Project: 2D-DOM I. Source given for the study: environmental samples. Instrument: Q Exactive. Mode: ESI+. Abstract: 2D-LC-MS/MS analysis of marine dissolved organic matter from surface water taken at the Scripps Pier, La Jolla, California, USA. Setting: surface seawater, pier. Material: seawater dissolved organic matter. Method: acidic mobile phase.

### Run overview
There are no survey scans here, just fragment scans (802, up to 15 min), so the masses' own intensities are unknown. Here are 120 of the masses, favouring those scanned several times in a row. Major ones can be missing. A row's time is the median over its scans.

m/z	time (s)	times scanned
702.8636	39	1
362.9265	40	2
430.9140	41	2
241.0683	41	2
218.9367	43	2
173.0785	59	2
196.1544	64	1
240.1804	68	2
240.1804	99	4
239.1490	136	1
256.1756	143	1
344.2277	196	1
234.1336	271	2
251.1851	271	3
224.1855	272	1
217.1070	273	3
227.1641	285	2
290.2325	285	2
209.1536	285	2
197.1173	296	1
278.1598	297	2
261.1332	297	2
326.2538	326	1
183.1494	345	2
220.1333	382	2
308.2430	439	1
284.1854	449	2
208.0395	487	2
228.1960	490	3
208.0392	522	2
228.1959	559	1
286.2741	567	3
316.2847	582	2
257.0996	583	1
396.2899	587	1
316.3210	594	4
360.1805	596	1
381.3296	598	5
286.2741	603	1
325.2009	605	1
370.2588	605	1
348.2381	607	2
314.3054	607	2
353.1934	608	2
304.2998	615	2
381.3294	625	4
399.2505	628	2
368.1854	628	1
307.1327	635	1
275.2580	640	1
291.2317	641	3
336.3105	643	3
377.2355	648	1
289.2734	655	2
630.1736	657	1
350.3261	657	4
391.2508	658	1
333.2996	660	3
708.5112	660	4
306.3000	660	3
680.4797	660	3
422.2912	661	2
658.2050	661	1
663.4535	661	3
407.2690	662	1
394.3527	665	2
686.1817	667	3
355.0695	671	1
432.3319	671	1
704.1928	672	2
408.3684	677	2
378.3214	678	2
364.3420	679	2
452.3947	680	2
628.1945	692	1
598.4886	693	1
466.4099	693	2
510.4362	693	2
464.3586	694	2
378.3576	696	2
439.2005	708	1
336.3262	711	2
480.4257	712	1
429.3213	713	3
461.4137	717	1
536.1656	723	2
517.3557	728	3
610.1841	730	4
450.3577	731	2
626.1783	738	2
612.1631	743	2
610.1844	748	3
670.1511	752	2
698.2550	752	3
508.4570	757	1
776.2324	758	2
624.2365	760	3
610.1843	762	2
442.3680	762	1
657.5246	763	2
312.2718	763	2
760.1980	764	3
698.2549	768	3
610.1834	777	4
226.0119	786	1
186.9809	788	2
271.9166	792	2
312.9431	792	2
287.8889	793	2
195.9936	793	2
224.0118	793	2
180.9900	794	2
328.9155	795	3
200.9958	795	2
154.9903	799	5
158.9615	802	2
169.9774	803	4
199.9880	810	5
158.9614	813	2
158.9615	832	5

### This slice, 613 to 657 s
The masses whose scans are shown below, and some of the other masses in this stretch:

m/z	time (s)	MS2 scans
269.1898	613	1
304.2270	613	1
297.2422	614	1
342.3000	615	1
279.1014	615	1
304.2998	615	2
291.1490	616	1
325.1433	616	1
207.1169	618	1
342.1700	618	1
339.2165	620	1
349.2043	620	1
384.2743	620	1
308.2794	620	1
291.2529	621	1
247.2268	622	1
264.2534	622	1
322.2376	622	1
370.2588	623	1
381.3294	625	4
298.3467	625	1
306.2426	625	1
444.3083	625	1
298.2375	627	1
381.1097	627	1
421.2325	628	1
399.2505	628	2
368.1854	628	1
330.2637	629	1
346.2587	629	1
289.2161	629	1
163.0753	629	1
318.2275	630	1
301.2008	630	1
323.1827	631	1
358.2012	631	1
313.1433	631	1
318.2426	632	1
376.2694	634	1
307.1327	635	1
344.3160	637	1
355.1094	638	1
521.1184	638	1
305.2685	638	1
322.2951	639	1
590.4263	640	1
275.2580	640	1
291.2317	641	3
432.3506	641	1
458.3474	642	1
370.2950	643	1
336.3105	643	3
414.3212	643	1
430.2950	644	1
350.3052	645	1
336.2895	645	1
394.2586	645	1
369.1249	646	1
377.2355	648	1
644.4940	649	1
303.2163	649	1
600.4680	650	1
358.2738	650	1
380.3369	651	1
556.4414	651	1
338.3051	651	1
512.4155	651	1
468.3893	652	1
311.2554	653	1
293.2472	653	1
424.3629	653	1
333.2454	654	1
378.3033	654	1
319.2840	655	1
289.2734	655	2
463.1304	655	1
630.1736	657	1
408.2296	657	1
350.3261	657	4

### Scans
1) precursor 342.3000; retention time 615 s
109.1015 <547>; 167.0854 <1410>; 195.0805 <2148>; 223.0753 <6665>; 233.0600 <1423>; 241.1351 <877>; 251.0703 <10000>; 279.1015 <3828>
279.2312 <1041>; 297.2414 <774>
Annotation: Best ion formula, uncertain: C20H40NO3+. Much of the strong signal is not assigned to this ion.

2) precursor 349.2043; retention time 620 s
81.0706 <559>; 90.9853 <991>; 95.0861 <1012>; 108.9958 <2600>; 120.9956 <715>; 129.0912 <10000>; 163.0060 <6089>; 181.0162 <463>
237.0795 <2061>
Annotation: Small ions: 95.0861 C7H11+, 81.0706 C6H9+. Candidate ion formulas, none certain: C17H33O5S+, score 0.18. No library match.

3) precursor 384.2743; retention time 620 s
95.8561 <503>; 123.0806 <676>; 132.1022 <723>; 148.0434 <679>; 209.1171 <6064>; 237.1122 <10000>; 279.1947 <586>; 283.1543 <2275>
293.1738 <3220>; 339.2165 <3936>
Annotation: Best ion formula, uncertain: C21H38NO5+. Another ion of the same compound would help confirm this.

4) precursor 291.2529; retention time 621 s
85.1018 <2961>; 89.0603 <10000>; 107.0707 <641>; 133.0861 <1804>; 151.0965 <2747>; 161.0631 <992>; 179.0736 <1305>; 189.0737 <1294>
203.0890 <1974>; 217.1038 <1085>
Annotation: [M+H]+ of C16H34O4; a weak lead is 2-[2-(2-decoxyethoxy)ethoxy]ethanol, CCCCCCCCCCOCCOCCOCCO or something close to it. Estimated probability 0.54. Class: Organooxygen compounds.
Fragment ions:
  85.1018 C6H13+
  107.0707 C4H11O3+
  151.0965 C6H15O4+

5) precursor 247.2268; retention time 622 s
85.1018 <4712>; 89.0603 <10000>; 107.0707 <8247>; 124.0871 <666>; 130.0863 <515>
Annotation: [M+H]+ of C14H30O3; a weak lead is 2-(2-decoxyethoxy)ethanol, CCCCCCCCCCOCCOCCO or something close to it. Estimated probability 0.61.
Fragment ions:
  85.1018 C6H13+
  107.0707 C4H11O3+

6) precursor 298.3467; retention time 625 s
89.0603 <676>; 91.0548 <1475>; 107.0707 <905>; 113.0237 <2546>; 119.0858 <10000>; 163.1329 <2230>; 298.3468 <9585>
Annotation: Ion formula C20H44N+; adduct and structure open.

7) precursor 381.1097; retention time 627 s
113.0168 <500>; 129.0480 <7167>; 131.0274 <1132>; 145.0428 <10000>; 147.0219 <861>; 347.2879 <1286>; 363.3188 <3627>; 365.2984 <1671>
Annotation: Best ion formula, uncertain: C20H22KO5+. Another ion of the same compound would help confirm this.

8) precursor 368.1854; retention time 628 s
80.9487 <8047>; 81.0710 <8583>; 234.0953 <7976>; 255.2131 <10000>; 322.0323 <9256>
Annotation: Best ion formula, uncertain: C22H26NO4+.

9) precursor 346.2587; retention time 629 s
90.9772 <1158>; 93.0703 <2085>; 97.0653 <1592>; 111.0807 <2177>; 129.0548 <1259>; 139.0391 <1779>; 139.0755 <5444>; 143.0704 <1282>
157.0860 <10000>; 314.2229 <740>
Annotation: Best ion formula, uncertain: C18H36NO5+. Estimated probability 0.69.
Fragment ions:
  93.0703 C7H9+
  97.0653 C6H9O+
  111.0807 C7H11O+
  129.0548 C6H9O3+
  139.0391 C7H7O3+
  139.0755 C8H11O2+
  143.0704 C7H11O3+
  157.0860 C8H13O3+

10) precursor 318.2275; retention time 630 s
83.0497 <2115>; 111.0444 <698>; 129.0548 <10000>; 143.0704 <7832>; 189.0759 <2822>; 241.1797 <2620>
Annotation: Ion formula C16H32NO5+; adduct and structure open. Estimated probability 0.99.
Fragment ions:
  83.0497 C5H7O+
  111.0444 C6H7O2+
  129.0548 C6H9O3+
  143.0704 C7H11O3+
  189.0759 C8H13O5+
  241.1797 C14H25O3+ loss of C2H7NO2

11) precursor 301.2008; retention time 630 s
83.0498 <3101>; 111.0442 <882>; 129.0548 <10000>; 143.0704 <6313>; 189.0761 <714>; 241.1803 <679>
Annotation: C16H29O5+; most likely C16H28O5 as [M+H]+. No structure assigned. Estimated probability 0.94.
Fragment ions:
  83.0498 C5H7O+
  111.0442 C6H7O2+
  129.0548 C6H9O3+
  143.0704 C7H11O3+
  189.0761 C8H13O5+
  241.1803 C14H25O3+ loss of C2H4O2

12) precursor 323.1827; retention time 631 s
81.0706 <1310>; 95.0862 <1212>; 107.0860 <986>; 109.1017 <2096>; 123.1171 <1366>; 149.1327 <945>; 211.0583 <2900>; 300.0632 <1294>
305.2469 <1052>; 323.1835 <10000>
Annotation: Comes out with scan 11, and together they fit one molecule, C16H28O5, as [M+H]+ there and [M+Na]+ here. The ion is then C16H28NaO5+.
Fragment ions:
  81.0706 C6H9+
  95.0862 C7H11+
  107.0860 C8H11+
  109.1017 C8H13+
  123.1171 C9H15+
  149.1327 C11H17+
  211.0583 C8H12NaO5+
  323.1835 C16H28NaO5+ precursor

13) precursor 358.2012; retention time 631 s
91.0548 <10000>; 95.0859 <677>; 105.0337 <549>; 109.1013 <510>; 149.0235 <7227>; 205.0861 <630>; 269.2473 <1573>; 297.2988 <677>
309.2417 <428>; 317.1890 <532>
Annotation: C21H28NO4+; most likely C21H24O4 as [M+NH4]+. No structure assigned. Estimated probability 0.96. Class: Benzene and substituted derivatives.
Fragment ions:
  91.0548 C7H7+
  95.0859 C7H11+
  105.0337 C7H5O+
  109.1013 C8H13+
  149.0235 C8H5O3+
  205.0861 C12H13O3+
Ranked candidates for C21H24O4 [M+NH4]+:
  0.11 1-O-butyl 2-O-(1-phenylpropyl) benzene-1,2-dicarboxylate, CCCCOC(=O)c1ccccc1C(=O)OC(CC)c1ccccc1
  0.06 1-O-butyl 2-O-(3-phenylpropyl) benzene-1,2-dicarboxylate, CCCCOC(=O)c1ccccc1C(=O)OCCCc1ccccc1
  0.03 1-O-butyl 3-O-(3-phenylpropyl) benzene-1,3-dicarboxylate, CCCCOC(=O)c1cccc(C(=O)OCCCc2ccccc2)c1
  0.80 something else

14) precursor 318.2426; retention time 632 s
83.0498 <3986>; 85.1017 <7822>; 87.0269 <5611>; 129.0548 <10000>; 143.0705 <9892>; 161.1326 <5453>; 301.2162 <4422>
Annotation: Ion formula C20H32NO2+; adduct and structure open.

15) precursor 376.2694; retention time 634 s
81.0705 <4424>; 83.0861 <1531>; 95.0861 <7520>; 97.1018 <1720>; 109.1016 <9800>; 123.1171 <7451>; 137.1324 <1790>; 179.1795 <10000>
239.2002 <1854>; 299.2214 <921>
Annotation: Ion formula C19H38NO6+; adduct and structure open. Estimated probability 1.00.
Fragment ions:
  81.0705 C6H9+
  83.0861 C6H11+
  95.0861 C7H11+
  97.1018 C7H13+
  109.1016 C8H13+
  123.1171 C9H15+
  137.1324 C10H17+
  179.1795 C13H23+
  239.2002 C15H27O2+
  299.2214 C17H31O4+ loss of C2H7NO2

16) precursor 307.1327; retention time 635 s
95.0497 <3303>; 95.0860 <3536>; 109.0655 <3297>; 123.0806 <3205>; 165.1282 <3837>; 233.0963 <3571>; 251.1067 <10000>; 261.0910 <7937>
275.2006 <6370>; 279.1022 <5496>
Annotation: Mass differences fit C2H4 to 279.1022, C2H6O to 261.0910. Small ions: 165.1282 C11H17O+, 123.0806 C8H11O+, 109.0655 C7H9O+, 95.0860 C7H11+, 95.0497 C6H7O+. Formula: undetermined. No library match.

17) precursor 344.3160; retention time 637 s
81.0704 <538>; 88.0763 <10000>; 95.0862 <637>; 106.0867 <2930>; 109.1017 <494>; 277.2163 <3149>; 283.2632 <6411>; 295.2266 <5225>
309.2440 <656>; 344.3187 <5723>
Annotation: C20H42NO3+; most likely C20H41NO3 as [M+H]+. No structure assigned. Estimated probability 0.97.
Fragment ions:
  81.0704 C6H9+
  88.0763 C4H10NO+
  95.0862 C7H11+
  106.0867 C4H12NO2+
  109.1017 C8H13+
  283.2632 C18H35O2+ loss of C2H7NO
  344.3187 C20H42NO3+ precursor
Ranked candidates for C20H41NO3 [M+H]+:
  0.45 N,N-bis(2-hydroxyethyl)hexadecanamide, CCCCCCCCCCCCCCCC(=O)N(CCO)CCO
  0.05 2-(2-hydroxyethylamino)ethyl hexadecanoate, CCCCCCCCCCCCCCCC(=O)OCCNCCO (in silico)
  0.50 something else

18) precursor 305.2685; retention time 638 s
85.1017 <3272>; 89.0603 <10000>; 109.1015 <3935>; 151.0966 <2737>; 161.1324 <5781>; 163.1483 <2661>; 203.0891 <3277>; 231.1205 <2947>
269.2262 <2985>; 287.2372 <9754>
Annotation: Best ion formula, uncertain: C17H37O4+. Estimated probability 0.69.
Fragment ions:
  85.1017 C6H13+
  109.1015 C8H13+
  151.0966 C6H15O4+
  161.1324 C12H17+
  163.1483 C12H19+
Ranked candidates for C17H36O4 [M+H]+:
  0.20 2-[2-(2-undecoxyethoxy)ethoxy]ethanol, CCCCCCCCCCCOCCOCCOCCO
  0.04 2-[2-[2-(3-methyldecoxy)ethoxy]ethoxy]ethanol, CCCCCCCC(C)CCOCCOCCOCCO
  0.76 something else

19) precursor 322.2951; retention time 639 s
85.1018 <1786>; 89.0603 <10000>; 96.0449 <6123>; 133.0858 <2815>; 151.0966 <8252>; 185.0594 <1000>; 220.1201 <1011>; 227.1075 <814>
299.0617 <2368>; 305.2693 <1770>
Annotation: [M+NH4]+ of C17H36O4; a weak lead is 2-[2-(2-undecoxyethoxy)ethoxy]ethanol, CCCCCCCCCCCOCCOCCOCCO or something close to it. Estimated probability 0.60.
Fragment ions:
  85.1018 C6H13+
  151.0966 C6H15O4+
  305.2693 C17H37O4+ loss of NH3

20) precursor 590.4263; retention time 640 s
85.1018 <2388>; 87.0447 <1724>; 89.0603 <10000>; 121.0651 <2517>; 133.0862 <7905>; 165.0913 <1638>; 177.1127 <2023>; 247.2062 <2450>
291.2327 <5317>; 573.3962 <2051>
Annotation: [M+NH4]+ of C31H56O9; a weak lead is CCCCCCCCCc1ccc(OCCOCCOCCOCCOCCOCCOCCOCCO)cc1 or something close to it. Estimated probability 0.52.
Fragment ions:
  85.1018 C6H13+
  87.0447 C4H7O2+
  121.0651 C8H9O+
  165.0913 C10H13O2+
  247.2062 C17H27O+
  291.2327 C19H31O2+
Ranked candidates for C31H56O9 [M+NH4]+:
  0.30 CCCCCCCCCc1ccc(OCCOCCOCCOCCOCCOCCOCCOCCO)cc1
  0.20 CCCCCCC(C)(C)c1ccc(OCCOCCOCCOCCOCCOCCOCCOCCO)cc1
  0.50 something else

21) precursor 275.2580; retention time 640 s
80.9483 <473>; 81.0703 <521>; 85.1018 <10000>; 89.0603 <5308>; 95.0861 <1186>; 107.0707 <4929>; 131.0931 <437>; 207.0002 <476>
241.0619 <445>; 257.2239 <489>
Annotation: C16H35O3+; most likely C16H34O3 as [M+H]+. No structure assigned. Estimated probability 0.98.
Fragment ions:
  81.0703 C6H9+
  85.1018 C6H13+
  95.0861 C7H11+
  107.0707 C4H11O3+

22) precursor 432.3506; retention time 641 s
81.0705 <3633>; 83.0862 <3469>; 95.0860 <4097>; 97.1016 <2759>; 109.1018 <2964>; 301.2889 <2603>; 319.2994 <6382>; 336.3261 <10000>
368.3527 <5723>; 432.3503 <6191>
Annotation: Best ion formula, uncertain: C24H50NO3S+. Estimated probability 0.76.
Fragment ions:
  81.0705 C6H9+
  83.0862 C6H11+
  95.0860 C7H11+
  97.1016 C7H13+
  109.1018 C8H13+
  301.2889 C22H37+
  319.2994 C22H39O+
  336.3261 C22H42NO+
  368.3527 C23H46NO2+ loss of CH4OS
  432.3503 C24H50NO3S+ precursor

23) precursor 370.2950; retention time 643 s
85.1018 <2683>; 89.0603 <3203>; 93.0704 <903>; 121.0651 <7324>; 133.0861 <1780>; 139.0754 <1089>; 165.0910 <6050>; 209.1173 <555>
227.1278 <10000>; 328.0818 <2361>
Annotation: C21H40NO4+; most likely C21H36O4 as [M+NH4]+. No structure assigned. Estimated probability 0.99.
Fragment ions:
  85.1018 C6H13+
  93.0704 C7H9+
  121.0651 C8H9O+
  139.0754 C8H11O2+
  165.0910 C10H13O2+
  227.1278 C12H19O4+
Ranked candidates for C21H36O4 [M+NH4]+:
  0.29 CCCCCCC(C)(C)c1ccc(OCCOCCOCCO)cc1
  0.71 something else

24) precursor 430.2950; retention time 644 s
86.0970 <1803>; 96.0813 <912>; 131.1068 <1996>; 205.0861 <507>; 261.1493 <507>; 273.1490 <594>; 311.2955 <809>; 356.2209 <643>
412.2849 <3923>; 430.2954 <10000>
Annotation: Ion formula C26H40NO4+; adduct and structure open. Estimated probability 0.99.
Fragment ions:
  86.0970 C5H12N+
  96.0813 C6H10N+
  131.1068 C7H15O2+
  205.0861 C12H13O3+
  261.1493 C16H21O3+
  273.1490 C17H21O3+
  412.2849 C26H38NO3+ loss of H2O
  430.2954 C26H40NO4+ precursor

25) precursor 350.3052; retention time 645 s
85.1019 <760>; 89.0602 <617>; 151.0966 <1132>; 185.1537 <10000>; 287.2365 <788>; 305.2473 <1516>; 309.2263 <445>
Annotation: Ion formula C22H40NO2+; adduct and structure open. Estimated probability 0.99.
Fragment ions:
  85.1019 C6H13+
  185.1537 C11H21O2+
  287.2365 C20H31O+
  305.2473 C20H33O2+ loss of C2H7N
Ranked candidates for C22H36O2 [M+NH4]+:
  0.11 Ganaxolone, CC(=O)C1CCC2C3CCC4CC(C)(O)CCC4(C)C3CCC12C
  0.89 something else

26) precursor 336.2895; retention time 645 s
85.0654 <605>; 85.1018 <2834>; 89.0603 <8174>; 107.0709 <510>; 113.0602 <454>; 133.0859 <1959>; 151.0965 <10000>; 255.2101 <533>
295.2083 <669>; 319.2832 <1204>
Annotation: Ion formula C21H38NO2+; adduct and structure open. This scan alone may not settle the call.

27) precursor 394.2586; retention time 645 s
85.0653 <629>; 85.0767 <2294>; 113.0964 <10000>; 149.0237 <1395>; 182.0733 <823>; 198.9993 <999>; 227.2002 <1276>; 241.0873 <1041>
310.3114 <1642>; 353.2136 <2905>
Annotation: C22H36NO5+; most likely C22H32O5 as [M+NH4]+. No structure assigned. Estimated probability 0.83.
Fragment ions:
  85.0653 C5H9O+
  113.0964 C7H13O+
  149.0237 C8H5O3+
  227.2002 C14H27O2+

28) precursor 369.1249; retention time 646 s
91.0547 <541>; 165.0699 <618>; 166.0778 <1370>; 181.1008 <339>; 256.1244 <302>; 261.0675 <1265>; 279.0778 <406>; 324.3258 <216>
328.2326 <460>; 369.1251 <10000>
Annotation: Ion formula C21H22O4P+; adduct and structure open. Estimated probability 1.00.
Fragment ions:
  91.0547 C7H7+
  165.0699 C13H9+
  166.0778 C13H10+•
  181.1008 C14H13+
  256.1244 C20H16+•
  261.0675 C14H14O3P+
  279.0778 C14H16O4P+ loss of C7H6
  369.1251 C21H22O4P+ precursor

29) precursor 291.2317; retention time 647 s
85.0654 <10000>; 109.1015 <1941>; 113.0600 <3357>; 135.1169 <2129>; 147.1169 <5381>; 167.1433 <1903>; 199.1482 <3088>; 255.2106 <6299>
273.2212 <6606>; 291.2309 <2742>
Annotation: Ion formula C19H31O2+; adduct and structure open. Estimated probability 1.00.
Fragment ions:
  85.0654 C5H9O+
  109.1015 C8H13+
  113.0600 C6H9O2+
  135.1169 C10H15+
  147.1169 C11H15+
  167.1433 C11H19O+
  255.2106 C19H27+ loss of 2 H2O
  273.2212 C19H29O+ loss of H2O
  291.2309 C19H31O2+ precursor

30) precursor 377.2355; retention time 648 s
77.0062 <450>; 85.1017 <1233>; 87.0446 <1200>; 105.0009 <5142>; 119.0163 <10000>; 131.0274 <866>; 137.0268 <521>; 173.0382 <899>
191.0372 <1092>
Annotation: C19H37O5S+; most likely C19H36O5S as [M+H]+. No structure assigned. Estimated probability 0.92.
Fragment ions:
  77.0062 C2H5OS+
  85.1017 C6H13+
  87.0446 C4H7O2+
  105.0009 C3H5O2S+
  119.0163 C4H7O2S+
  137.0268 C4H9O3S+
  191.0372 C7H11O4S+

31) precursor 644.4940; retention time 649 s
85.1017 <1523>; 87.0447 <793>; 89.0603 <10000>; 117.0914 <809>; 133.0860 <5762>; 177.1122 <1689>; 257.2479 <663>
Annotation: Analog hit: Polidocanol | CCCCCCCCCCCCOCCOCCOCCOCCOCCOCCOCCOCCOCCO | [M+NH4]+ | delta +44.0262 | +C2H4O. Ion C32H70NO11+, neutral C32H66O11. The scaffold is a hypothesis.
Fragment ions:
  85.1017 C6H13+
  87.0447 C4H7O2+
  89.0603 C4H9O2+
  117.0914 C6H13O2+
  133.0860 C6H13O3+
  177.1122 C8H17O4+
  257.2479 C16H33O2+

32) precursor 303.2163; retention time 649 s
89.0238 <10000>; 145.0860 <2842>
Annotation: C16H31O5+; most likely C16H30O5 as [M+H]+. No structure assigned. Estimated probability 0.99.
Fragment ions:
  89.0238 C3H5O3+
  145.0860 C7H13O3+

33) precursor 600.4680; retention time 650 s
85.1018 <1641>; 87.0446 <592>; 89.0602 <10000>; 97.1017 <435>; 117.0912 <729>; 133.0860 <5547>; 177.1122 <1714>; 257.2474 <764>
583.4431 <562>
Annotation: [M+NH4]+ of C30H62O10; a weak lead is CCCCCCCCCCOCC(C)OCC(C)OCCOCCOCCOCCOCCOCCOCCO or something close to it. Estimated probability 0.50.
Fragment ions:
  85.1018 C6H13+
  87.0446 C4H7O2+
  89.0602 C4H9O2+
  97.1017 C7H13+
  117.0912 C6H13O2+
  133.0860 C6H13O3+
  177.1122 C8H17O4+
  257.2474 C16H33O2+
  583.4431 C30H63O10+ loss of NH3

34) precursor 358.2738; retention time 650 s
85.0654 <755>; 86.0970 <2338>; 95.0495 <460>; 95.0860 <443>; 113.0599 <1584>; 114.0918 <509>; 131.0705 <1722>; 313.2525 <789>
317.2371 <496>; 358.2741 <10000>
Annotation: Mass differences fit CH3NO to 313.2525. Small ions: 131.0705 C6H11O3+, 114.0918 C6H12NO+, 113.0599 C6H9O2+, 95.0860 C7H11+, 95.0495 C6H7O+, 86.0970 C5H12N+, 85.0654 C5H9O+. Formula: undetermined. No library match.

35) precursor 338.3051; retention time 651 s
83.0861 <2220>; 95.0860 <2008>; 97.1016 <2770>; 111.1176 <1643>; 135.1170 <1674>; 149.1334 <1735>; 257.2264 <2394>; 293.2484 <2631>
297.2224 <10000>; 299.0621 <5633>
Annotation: Ion formula C21H40NO2+; adduct and structure open. Estimated probability 0.94.
Fragment ions:
  83.0861 C6H11+
  95.0860 C7H11+
  97.1016 C7H13+
  111.1176 C8H15+
  135.1170 C10H15+
  149.1334 C11H17+
  257.2264 C19H29+
  293.2484 C19H33O2+ loss of C2H7N

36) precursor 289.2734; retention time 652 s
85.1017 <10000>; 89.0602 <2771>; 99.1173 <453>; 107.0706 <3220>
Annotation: Ion formula C17H37O3+; adduct and structure open. Estimated probability 1.00.
Fragment ions:
  85.1017 C6H13+
  99.1173 C7H15+
  107.0706 C4H11O3+

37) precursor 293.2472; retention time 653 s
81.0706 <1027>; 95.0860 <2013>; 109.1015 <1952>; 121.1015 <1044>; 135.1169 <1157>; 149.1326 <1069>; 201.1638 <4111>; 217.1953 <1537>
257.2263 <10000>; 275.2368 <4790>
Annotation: Ion formula C19H33O2+; adduct and structure open. Estimated probability 1.00.
Fragment ions:
  81.0706 C6H9+
  95.0860 C7H11+
  109.1015 C8H13+
  121.1015 C9H13+
  135.1169 C10H15+
  149.1326 C11H17+
  217.1953 C16H25+ loss of C3H8O2
  257.2263 C19H29+ loss of 2 H2O
  275.2368 C19H31O+ loss of H2O

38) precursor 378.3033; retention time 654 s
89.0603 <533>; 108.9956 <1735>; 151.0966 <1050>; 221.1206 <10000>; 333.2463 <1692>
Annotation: Mass differences fit C2H7N to 333.2463. Small ions: 89.0603 C4H9O2+. Candidate ion formulas, none certain: C20H44NO3S+, score 0.36. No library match.

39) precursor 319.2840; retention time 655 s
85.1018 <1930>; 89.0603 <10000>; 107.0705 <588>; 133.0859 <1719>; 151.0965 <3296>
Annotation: C18H38O4, [M+H]+: Triethylene Glycol Monododecyl Ether or an isomer (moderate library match). CCCCCCCCCCCCOCCOCCOCCO Branching and double-bond position are not determined by this spectrum.
Fragment ions:
  85.1018 C6H13+
  107.0705 C4H11O3+
  151.0965 C6H15O4+

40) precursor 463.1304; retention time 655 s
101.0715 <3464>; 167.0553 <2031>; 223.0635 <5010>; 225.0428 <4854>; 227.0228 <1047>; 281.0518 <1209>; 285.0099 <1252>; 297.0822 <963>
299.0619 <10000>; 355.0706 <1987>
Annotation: Small ions: 101.0715 C4H9N2O+. Formula: undetermined. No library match.

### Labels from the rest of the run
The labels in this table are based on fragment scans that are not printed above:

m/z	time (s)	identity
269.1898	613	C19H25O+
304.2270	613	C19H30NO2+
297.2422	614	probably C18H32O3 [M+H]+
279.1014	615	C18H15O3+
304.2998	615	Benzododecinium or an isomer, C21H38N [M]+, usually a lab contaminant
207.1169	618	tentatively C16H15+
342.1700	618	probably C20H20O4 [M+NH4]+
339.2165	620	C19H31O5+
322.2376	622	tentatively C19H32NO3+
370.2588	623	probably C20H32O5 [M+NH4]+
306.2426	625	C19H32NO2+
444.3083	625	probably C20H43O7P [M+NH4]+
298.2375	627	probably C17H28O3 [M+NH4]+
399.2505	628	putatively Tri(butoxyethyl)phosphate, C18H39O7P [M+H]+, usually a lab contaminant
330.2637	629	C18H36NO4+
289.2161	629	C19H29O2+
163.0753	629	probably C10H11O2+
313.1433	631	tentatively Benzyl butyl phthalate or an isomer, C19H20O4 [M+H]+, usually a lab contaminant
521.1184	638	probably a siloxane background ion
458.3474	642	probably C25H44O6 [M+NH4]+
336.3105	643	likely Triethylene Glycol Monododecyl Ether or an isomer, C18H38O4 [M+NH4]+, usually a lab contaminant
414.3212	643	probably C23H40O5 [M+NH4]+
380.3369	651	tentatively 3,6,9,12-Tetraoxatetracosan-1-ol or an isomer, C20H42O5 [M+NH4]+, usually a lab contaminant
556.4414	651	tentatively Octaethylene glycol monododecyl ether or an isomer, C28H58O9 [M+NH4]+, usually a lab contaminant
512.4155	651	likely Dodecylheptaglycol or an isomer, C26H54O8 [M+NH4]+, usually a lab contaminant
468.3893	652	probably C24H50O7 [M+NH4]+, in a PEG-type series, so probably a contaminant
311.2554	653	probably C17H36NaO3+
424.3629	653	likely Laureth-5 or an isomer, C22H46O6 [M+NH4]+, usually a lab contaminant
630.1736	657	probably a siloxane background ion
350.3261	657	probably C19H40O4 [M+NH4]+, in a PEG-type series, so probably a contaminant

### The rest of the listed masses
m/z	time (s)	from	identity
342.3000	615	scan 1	tentatively C20H40NO3+ (the spectrum may be mixed)
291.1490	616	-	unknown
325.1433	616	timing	probably [M+H]+ of the molecule that gives 342.1700 (C20H20O4)
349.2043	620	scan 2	unknown
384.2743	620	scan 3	tentatively C21H38NO5+
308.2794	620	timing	probably [M+NH4]+ of the molecule that gives 291.2529 (tentatively 2-[2-(2-decoxyethoxy)ethoxy]ethanol or an isomer), usually a lab contaminant
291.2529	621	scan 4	tentatively 2-[2-(2-decoxyethoxy)ethoxy]ethanol or an isomer, C16H34O4 [M+H]+, usually a lab contaminant
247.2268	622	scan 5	tentatively 2-(2-decoxyethoxy)ethanol or an isomer, C14H30O3 [M+H]+, usually a lab contaminant
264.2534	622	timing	probably [M+NH4]+ of the molecule that gives 247.2268 (tentatively 2-(2-decoxyethoxy)ethanol or an isomer), usually a lab contaminant
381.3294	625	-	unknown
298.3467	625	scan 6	probably C20H44N+
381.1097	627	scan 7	tentatively C20H22KO5+
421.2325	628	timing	probably [M+Na]+ of the molecule that gives 399.2505 (putatively Tri(butoxyethyl)phosphate), usually a lab contaminant
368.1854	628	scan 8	tentatively C22H26NO4+
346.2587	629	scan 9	tentatively C18H36NO5+
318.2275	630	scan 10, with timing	probably [M+NH4]+ of the molecule that gives 301.2008 (C16H28O5)
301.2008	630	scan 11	probably C16H28O5 [M+H]+
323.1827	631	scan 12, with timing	probably [M+Na]+ of the molecule that gives 301.2008 (C16H28O5)
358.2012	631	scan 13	probably C21H24O4 [M+NH4]+
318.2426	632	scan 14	probably C20H32NO2+
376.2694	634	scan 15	C19H38NO6+
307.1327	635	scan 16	unknown
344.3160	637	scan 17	probably C20H41NO3 [M+H]+
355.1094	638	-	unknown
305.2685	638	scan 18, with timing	probably [M+H]+ of the molecule that gives 322.2951 (tentatively 2-[2-(2-undecoxyethoxy)ethoxy]ethanol or an isomer), usually a lab contaminant
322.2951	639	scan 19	tentatively 2-[2-(2-undecoxyethoxy)ethoxy]ethanol or an isomer, C17H36O4 [M+NH4]+, usually a lab contaminant
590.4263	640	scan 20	tentatively CCCCCCCCCc1ccc(OCCOCCOCCOCCOCCOCCOCCOCCO)cc1 or an isomer, C31H56O9 [M+NH4]+, usually a lab contaminant
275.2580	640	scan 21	probably C16H34O3 [M+H]+
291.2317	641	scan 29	C19H31O2+
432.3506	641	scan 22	tentatively C24H50NO3S+
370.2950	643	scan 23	probably C21H36O4 [M+NH4]+
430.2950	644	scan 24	C26H40NO4+
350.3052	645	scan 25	C22H40NO2+
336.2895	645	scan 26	probably C21H38NO2+
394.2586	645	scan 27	probably C22H32O5 [M+NH4]+
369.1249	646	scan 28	C21H22O4P+
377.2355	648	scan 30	probably C19H36O5S [M+H]+
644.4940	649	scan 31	probably C32H66O11 [M+NH4]+, in a PEG-type series, so probably a contaminant
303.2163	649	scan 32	probably C16H30O5 [M+H]+
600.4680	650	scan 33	tentatively CCCCCCCCCCOCC(C)OCC(C)OCCOCCOCCOCCOCCOCCOCCO or an isomer, C30H62O10 [M+NH4]+, usually a lab contaminant
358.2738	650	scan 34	unknown
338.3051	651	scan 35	C21H40NO2+
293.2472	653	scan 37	C19H33O2+
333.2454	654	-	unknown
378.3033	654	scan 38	unknown
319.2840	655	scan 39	tentatively Triethylene Glycol Monododecyl Ether or an isomer, C18H38O4 [M+H]+, usually a lab contaminant
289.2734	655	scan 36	C17H37O3+
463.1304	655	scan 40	unknown
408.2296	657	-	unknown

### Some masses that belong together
- At 618 s, 2 masses probably come from one molecule, C20H20O4: 342.1700 [M+NH4]+ and 325.1433 [M+H]+.
- At 621 s, 2 masses probably come from one molecule, tentatively 2-[2-(2-decoxyethoxy)ethoxy]ethanol or an isomer (C16H34O4), usually a lab contaminant: 291.2529 [M+H]+ and 308.2794 [M+NH4]+.
- At 622 s, 2 masses probably come from one molecule, tentatively 2-(2-decoxyethoxy)ethanol or an isomer (C14H30O3), usually a lab contaminant: 247.2268 [M+H]+ and 264.2534 [M+NH4]+.
- At 628 s, 2 masses probably come from one molecule, putatively Tri(butoxyethyl)phosphate (C18H39O7P), usually a lab contaminant: 399.2505 [M+H]+ and 421.2325 [M+Na]+.
- At 630 s, 3 masses probably come from one molecule, C16H28O5: 301.2008 [M+H]+, 323.1827 [M+Na]+ and 318.2275 [M+NH4]+.
- At 639 s, 2 masses probably come from one molecule, tentatively 2-[2-(2-undecoxyethoxy)ethoxy]ethanol or an isomer (C17H36O4), usually a lab contaminant: 322.2951 [M+NH4]+ and 305.2685 [M+H]+.